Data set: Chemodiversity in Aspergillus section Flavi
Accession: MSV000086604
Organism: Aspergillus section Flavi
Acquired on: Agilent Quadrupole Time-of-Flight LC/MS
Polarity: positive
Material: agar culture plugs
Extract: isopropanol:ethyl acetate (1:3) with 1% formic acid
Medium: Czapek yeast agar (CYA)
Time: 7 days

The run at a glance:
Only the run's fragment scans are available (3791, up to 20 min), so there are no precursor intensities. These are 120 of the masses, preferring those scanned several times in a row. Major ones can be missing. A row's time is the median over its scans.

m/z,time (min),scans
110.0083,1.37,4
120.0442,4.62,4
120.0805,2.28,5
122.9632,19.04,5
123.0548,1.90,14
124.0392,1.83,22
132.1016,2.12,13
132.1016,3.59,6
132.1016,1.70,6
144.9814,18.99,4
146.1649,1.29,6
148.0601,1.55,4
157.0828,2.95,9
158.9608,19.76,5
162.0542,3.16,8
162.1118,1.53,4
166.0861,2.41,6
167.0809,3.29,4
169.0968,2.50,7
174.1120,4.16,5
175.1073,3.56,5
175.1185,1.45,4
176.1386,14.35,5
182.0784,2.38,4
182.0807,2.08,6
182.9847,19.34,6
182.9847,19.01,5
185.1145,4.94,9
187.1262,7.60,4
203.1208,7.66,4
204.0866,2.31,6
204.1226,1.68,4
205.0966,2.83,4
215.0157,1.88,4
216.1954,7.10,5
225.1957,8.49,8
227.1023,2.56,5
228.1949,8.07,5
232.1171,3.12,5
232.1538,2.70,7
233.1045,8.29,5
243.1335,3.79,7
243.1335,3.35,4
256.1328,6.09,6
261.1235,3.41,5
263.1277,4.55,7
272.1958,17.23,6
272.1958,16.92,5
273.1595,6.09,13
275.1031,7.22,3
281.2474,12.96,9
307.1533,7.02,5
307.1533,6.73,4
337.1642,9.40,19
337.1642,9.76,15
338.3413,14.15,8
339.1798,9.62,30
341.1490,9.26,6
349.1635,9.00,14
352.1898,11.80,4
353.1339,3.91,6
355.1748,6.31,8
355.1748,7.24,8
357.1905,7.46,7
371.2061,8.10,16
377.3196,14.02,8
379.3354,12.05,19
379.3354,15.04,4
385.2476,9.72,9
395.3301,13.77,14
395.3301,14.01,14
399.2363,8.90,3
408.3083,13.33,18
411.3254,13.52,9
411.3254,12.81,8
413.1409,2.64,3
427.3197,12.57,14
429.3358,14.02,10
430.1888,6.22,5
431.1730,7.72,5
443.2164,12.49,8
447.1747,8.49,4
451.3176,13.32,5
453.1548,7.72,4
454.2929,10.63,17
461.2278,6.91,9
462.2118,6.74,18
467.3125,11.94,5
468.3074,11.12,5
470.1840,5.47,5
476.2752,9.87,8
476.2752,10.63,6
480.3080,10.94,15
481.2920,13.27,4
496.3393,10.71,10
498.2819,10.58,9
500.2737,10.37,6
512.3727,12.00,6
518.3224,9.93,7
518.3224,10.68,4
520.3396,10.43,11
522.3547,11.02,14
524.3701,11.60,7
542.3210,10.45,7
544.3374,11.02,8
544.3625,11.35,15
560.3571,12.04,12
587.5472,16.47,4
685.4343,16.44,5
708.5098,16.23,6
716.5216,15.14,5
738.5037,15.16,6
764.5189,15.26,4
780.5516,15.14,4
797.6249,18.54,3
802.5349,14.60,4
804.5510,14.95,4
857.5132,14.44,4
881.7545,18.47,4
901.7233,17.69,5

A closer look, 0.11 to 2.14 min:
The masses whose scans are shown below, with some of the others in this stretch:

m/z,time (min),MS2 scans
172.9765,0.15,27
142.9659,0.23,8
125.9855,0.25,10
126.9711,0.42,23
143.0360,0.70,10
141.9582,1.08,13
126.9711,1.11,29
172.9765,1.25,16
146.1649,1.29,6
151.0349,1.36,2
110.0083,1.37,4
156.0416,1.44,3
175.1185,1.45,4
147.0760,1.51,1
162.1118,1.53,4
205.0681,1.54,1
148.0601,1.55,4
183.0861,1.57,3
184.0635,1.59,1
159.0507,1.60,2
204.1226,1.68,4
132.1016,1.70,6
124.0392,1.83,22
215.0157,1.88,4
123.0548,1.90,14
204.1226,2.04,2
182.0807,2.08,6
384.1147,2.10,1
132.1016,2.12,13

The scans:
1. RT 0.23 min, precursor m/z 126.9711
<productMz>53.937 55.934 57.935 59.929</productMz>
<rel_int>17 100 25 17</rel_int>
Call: Tentative composition C3H5Cl2O+. A better scan would help confirm this. Much of the strong signal is not assigned to this ion.

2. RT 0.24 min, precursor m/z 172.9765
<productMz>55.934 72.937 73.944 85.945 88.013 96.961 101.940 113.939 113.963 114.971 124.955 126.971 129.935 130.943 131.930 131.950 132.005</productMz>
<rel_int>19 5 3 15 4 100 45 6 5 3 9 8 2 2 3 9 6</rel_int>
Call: Reads as inorganic or metal-containing ion. (p = 0.80)

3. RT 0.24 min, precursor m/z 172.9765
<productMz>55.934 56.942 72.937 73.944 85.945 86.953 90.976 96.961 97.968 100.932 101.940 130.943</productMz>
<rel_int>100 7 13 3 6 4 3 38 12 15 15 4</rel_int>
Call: Reads as inorganic or metal-containing ion. (p = 0.80)

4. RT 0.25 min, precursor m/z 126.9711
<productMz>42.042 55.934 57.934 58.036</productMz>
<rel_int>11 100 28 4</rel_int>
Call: Tentative composition C3H5Cl2O+. A better scan would help confirm this. Much of the strong signal is not assigned to this ion.

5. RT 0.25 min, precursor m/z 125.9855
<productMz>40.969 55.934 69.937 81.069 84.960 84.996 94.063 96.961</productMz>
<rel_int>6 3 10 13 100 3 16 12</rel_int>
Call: Reads as inorganic or metal-containing ion. (p = 0.80)

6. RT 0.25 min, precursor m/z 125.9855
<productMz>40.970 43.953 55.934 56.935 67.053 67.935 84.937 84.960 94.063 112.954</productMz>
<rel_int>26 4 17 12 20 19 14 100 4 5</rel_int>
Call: Reads as inorganic or metal-containing ion. (p = 0.80)

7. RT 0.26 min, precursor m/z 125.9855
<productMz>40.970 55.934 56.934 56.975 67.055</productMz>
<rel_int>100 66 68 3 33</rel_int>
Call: Reads as inorganic or metal-containing ion. (p = 0.65)

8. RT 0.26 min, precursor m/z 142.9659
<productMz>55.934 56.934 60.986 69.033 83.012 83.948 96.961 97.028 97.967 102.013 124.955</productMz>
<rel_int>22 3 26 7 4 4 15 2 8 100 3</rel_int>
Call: Tentative composition C3H5Cl2O2+. Much of the strong signal is not assigned to this ion.

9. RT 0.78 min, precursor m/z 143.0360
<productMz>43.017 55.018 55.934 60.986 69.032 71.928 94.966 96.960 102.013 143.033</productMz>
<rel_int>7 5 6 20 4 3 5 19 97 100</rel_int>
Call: No annotation.

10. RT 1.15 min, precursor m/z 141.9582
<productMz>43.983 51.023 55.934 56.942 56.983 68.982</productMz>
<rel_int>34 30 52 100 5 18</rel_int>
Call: Reads as inorganic or metal-containing ion. (p = 0.80)

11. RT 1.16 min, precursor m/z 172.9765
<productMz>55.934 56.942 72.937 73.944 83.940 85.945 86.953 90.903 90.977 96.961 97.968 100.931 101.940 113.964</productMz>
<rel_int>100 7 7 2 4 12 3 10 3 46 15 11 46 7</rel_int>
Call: Reads as inorganic or metal-containing ion. (p = 0.80)

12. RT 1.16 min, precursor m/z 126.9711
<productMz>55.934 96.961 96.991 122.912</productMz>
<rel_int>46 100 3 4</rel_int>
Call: Reads as inorganic or metal-containing ion. (p = 0.80)

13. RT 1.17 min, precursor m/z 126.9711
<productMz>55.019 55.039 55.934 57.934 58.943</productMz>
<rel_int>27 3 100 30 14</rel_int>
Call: Reads as inorganic or metal-containing ion. (p = 0.80)

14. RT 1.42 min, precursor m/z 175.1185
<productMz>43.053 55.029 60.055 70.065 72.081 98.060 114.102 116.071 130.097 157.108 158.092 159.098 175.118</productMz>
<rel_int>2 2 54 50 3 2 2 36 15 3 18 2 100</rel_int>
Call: Putatively Arginine (C6H14N4O2, [M+H]+): N=C(N)NCCCC(N)C(=O)O Regioisomers cannot be ruled out by MS2.
Peaks: 70.065 C4H8N+; 72.081 C4H10N+; 114.102 C5H12N3+ loss of CH3NO2; 116.071 C5H10NO2+ (*CCCC(N)C(=O)O); 130.097 C5H12N3O+ loss of CH3NO; 157.108 C6H13N4O+ loss of H2O; 158.092 C6H12N3O2+ loss of NH3; 175.118 precursor

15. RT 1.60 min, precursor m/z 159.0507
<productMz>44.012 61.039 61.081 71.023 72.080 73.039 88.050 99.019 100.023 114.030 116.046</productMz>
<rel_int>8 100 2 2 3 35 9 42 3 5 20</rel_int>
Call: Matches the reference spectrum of Allantoin. Formula C4H6N4O3, ion [M+H]+, structure N=C(O)NC1N=C(O)N=C1O. The isomer allantonin (NC(=O)Nc1[nH]c(=O)[nH]c1O) fits about as well.
Peaks: 73.039 C2H5N2O+ loss of C2H2N2O2; 99.019 C3H3N2O2+ loss of CH4N2O; 116.046 C3H6N3O2+ loss of HNCO

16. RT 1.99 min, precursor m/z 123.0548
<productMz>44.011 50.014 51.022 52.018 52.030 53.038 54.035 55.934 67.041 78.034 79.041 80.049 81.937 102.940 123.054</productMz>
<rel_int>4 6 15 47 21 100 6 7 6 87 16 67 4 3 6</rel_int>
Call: Level 3: C6H6N2O | [M+H]+ | Nicotinamide or isomer | N=C(O)c1cccnc1. Belongs to Organoheterocyclic compounds > Pyridines and derivatives.
Peaks: 51.022 C4H3+ loss of C2H4N2O; 52.018 C3H2N+ loss of C3H5NO; 53.038 C4H5+ loss of C2H2N2O; 78.034 C5H4N+ loss of CH3NO; 80.049 C5H6N+ loss of HNCO; 123.054 precursor

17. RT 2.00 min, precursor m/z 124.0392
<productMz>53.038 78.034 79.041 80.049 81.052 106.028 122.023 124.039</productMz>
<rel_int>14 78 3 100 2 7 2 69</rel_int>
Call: nicotinic acid, C6H5NO2, [M+H]+, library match (level 2). SMILES O=C(O)c1cccnc1 Regioisomers cannot be ruled out by MS2.
Peaks: 53.038 C4H5+ loss of C2HNO2; 78.034 C5H4N+ loss of CH2O2; 80.049 C5H6N+ loss of CO2; 106.028 C6H4NO+ loss of H2O; 124.039 precursor

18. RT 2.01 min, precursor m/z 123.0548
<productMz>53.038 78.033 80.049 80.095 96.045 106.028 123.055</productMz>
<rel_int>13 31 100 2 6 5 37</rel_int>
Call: Nicotinamide, C6H6N2O, [M+H]+, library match (level 2). SMILES N=C(O)c1cccnc1. (Organoheterocyclic compounds > Pyridines and derivatives).
Peaks: 53.038 C4H5+ loss of C2H2N2O; 78.033 C5H4N+ loss of CH3NO; 80.049 C5H6N+ loss of HNCO; 96.045 C5H6NO+ loss of HCN; 106.028 C6H4NO+ loss of NH3; 123.055 precursor

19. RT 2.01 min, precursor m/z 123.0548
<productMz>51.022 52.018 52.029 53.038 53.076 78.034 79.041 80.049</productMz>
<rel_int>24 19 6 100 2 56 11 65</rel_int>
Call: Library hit: Nicotinamide; C6H6N2O; [M+H]+; N=C(O)c1cccnc1.
Peaks: 51.022 C4H3+ loss of C2H4N2O; 52.018 C3H2N+ loss of C3H5NO; 53.038 C4H5+ loss of C2H2N2O; 78.034 C5H4N+ loss of CH3NO; 80.049 C5H6N+ loss of HNCO

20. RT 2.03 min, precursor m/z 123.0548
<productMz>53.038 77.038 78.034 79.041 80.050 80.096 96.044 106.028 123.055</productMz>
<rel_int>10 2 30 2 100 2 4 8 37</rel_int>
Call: [M+H]+ of Nicotinamide (C6H6N2O); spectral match. N=C(O)c1cccnc1 No standard was run, so an isomer is possible. Compound class: Organoheterocyclic compounds / Pyridines and derivatives.
Peaks: 53.038 C4H5+ loss of C2H2N2O; 78.034 C5H4N+ loss of CH3NO; 80.050 C5H6N+ loss of HNCO; 96.044 C5H6NO+ loss of HCN; 106.028 C6H4NO+ loss of NH3; 123.055 precursor

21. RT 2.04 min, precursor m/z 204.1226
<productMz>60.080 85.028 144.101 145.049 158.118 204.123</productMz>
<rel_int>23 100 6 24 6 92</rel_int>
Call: Ion formula C9H18NO4+; adduct and structure open. (p = 1.00). Likely class: Carboxylic acids and derivatives.
Peaks: 60.080 C3H10N+; 85.028 C4H5O2+; 144.101 C7H14NO2+ loss of C2H4O2; 145.049 C6H9O4+ loss of C3H9N; 158.118 C8H16NO2+ loss of CH2O2; 204.123 precursor

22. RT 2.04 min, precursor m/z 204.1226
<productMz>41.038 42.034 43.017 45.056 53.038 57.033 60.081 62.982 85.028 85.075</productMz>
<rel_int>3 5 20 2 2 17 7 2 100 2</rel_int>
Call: [M]+ of Acetylcarnitine (C9H18NO4); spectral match. CC(=O)OC(CC(=O)O)C[N+](C)(C)C Lipid shorthand: CAR 2:0. Stereochemistry is not determined. Belongs to Fatty Acyls.
Peaks: 43.017 C2H3O+; 57.033 C3H5O+; 60.081 C3H10N+ protonated trimethylamine; 85.028 C4H5O2+ acylcarnitine marker

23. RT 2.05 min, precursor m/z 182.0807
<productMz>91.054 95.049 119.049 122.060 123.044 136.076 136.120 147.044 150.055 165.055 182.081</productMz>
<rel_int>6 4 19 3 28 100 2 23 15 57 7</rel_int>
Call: Neutral formula C9H11NO3 ([M+H]+); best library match Tyrosine, SMILES NC(Cc1ccc(O)cc1)C(=O)O. A positional isomer or stereoisomer could give the same spectrum. Belongs to Organic acids and derivatives > Carboxylic acids and derivatives.
Peaks: 91.054 C7H7+ loss of C2H5NO3; 95.049 C6H7O+ loss of C3H5NO2; 119.049 C8H7O+ loss of CH5NO2; 123.044 C7H7O2+ loss of C2H5NO; 136.076 C8H10NO+ loss of CH2O2; 147.044 C9H7O2+ loss of H2O + NH3; 165.055 C9H9O3+ loss of NH3; 182.081 precursor

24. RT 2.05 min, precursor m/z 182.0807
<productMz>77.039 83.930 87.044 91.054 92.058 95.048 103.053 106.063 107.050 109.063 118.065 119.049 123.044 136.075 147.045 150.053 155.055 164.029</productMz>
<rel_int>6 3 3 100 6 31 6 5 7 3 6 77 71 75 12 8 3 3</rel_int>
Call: Putatively Tyrosine (C9H11NO3, [M+H]+): NC(Cc1ccc(O)cc1)C(=O)O.
Peaks: 91.054 C7H7+ benzyl/tropylium; 95.048 C6H7O+ (*c1ccc(O)cc1); 103.053 C8H7+ loss of CH5NO3; 118.065 C8H8N+ loss of CH2O2 + H2O; 119.049 C8H7O+ loss of CH5NO2; 123.044 C7H7O2+ loss of C2H5NO; 136.075 C8H10NO+ tyrosine immonium

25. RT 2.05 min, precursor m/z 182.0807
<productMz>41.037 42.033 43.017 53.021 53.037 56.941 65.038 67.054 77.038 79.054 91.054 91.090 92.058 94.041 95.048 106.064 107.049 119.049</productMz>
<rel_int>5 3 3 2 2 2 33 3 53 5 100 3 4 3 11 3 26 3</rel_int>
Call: Ion formula C9H12NO3+; adduct and structure open. (p = 1.00).
Peaks: 65.038 C5H5+; 77.038 C6H5+; 79.054 C6H7+; 91.054 C7H7+ loss of C2H5NO3; 95.048 C6H7O+ loss of C3H5NO2; 107.049 C7H7O+ loss of C2H5NO2

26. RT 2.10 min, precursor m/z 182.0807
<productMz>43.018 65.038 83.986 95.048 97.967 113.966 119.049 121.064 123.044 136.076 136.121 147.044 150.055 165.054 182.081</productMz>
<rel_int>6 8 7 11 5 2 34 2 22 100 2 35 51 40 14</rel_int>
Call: Ion formula C9H12NO3+; adduct and structure open. (p = 1.00).
Peaks: 43.018 C2H3O+; 65.038 C5H5+; 95.048 C6H7O+ loss of C3H5NO2; 119.049 C8H7O+ loss of CH5NO2; 123.044 C7H7O2+ loss of C2H5NO; 136.076 C8H10NO+ loss of CH2O2; 147.044 C9H7O2+ loss of H2O + NH3; 150.055 C8H8NO2+ loss of CH4O; 165.054 C9H9O3+ loss of NH3; 182.081 precursor

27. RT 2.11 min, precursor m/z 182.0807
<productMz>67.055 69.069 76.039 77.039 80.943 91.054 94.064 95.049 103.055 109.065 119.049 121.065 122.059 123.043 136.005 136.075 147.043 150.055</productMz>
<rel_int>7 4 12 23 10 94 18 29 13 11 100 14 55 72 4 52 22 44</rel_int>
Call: Ion formula C9H12NO3+; adduct and structure open. (p = 1.00). Likely class: Carboxylic acids and derivatives.
Peaks: 67.055 C5H7+; 76.039 C2H6NO2+; 77.039 C6H5+; 91.054 C7H7+ loss of C2H5NO3; 94.064 C6H8N+ loss of C3H4O3; 95.049 C6H7O+ loss of C3H5NO2; 109.065 C7H9O+ loss of C2H3NO2; 119.049 C8H7O+ loss of CH5NO2; 121.065 C8H9O+ loss of CH3NO2; 122.059 C7H8NO+ loss of C2H4O2; 123.043 C7H7O2+ loss of C2H5NO; 136.075 C8H10NO+ loss of CH2O2; 147.043 C9H7O2+ loss of H2O + NH3; 150.055 C8H8NO2+ loss of CH4O

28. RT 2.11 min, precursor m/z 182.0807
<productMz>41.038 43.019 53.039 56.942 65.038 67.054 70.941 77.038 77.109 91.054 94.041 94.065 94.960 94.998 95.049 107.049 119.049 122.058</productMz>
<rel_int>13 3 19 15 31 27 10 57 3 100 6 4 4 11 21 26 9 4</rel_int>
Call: Formula C9H11NO3, ion [M+H]+. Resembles Tyrosine (NC(Cc1ccc(O)cc1)C(=O)O) but not peak for peak; possibly an isomer.
Peaks: 53.039 C4H5+; 65.038 C5H5+; 77.038 C6H5+; 91.054 C7H7+ loss of C2H5NO3; 95.049 C6H7O+ loss of C3H5NO2; 107.049 C7H7O+ loss of C2H5NO2

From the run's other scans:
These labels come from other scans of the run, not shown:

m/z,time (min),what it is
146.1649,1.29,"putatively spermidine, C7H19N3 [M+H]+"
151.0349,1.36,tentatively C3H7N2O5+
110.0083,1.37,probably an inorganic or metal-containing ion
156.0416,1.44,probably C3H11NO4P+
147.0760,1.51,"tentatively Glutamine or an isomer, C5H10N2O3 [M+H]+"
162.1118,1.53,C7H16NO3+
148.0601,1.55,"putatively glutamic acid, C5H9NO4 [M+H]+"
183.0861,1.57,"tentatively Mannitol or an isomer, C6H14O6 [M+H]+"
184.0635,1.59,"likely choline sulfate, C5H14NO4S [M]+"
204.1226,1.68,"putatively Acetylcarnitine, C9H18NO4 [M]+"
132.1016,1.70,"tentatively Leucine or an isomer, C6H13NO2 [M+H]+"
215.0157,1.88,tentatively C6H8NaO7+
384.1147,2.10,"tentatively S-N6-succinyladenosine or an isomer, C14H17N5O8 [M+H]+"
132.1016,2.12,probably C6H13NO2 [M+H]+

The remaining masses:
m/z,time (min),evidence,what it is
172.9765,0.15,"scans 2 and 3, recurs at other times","probably an inorganic or metal-containing ion (perhaps background, or a peak's tail)"
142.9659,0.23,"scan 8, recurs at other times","tentatively C3H5Cl2O2+ (the spectrum may be mixed) (perhaps background, or a peak's tail)"
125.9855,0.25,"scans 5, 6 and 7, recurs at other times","probably an inorganic or metal-containing ion (perhaps background, or a peak's tail)"
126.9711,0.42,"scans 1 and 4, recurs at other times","tentatively C3H5Cl2O+ (the spectrum may be mixed) (perhaps background, or a peak's tail)"
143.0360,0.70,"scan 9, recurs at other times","no label (perhaps background, or a peak's tail)"
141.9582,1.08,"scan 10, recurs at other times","probably an inorganic or metal-containing ion (perhaps background, or a peak's tail)"
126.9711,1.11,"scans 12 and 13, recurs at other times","probably an inorganic or metal-containing ion (perhaps background, or a peak's tail)"
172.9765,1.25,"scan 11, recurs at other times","probably an inorganic or metal-containing ion (perhaps background, or a peak's tail)"
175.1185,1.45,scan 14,"putatively Arginine, C6H14N4O2 [M+H]+"
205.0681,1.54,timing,probably [M+Na]+ of the molecule that gives 183.0861 (tentatively Mannitol or an isomer)
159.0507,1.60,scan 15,"putatively Allantoin or an isomer, C4H6N4O3 [M+H]+"
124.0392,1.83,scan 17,"putatively nicotinic acid, C6H5NO2 [M+H]+"
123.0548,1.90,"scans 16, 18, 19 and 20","putatively Nicotinamide, C6H6N2O [M+H]+"
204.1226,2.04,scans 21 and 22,"putatively Acetylcarnitine, C9H18NO4 [M]+"
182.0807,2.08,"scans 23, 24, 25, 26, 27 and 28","putatively Tyrosine, C9H11NO3 [M+H]+"

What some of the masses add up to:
- At 1.57 min, 2 masses probably come from one molecule, tentatively Mannitol or an isomer (C6H14O6): 183.0861 [M+H]+ and 205.0681 [M+Na]+.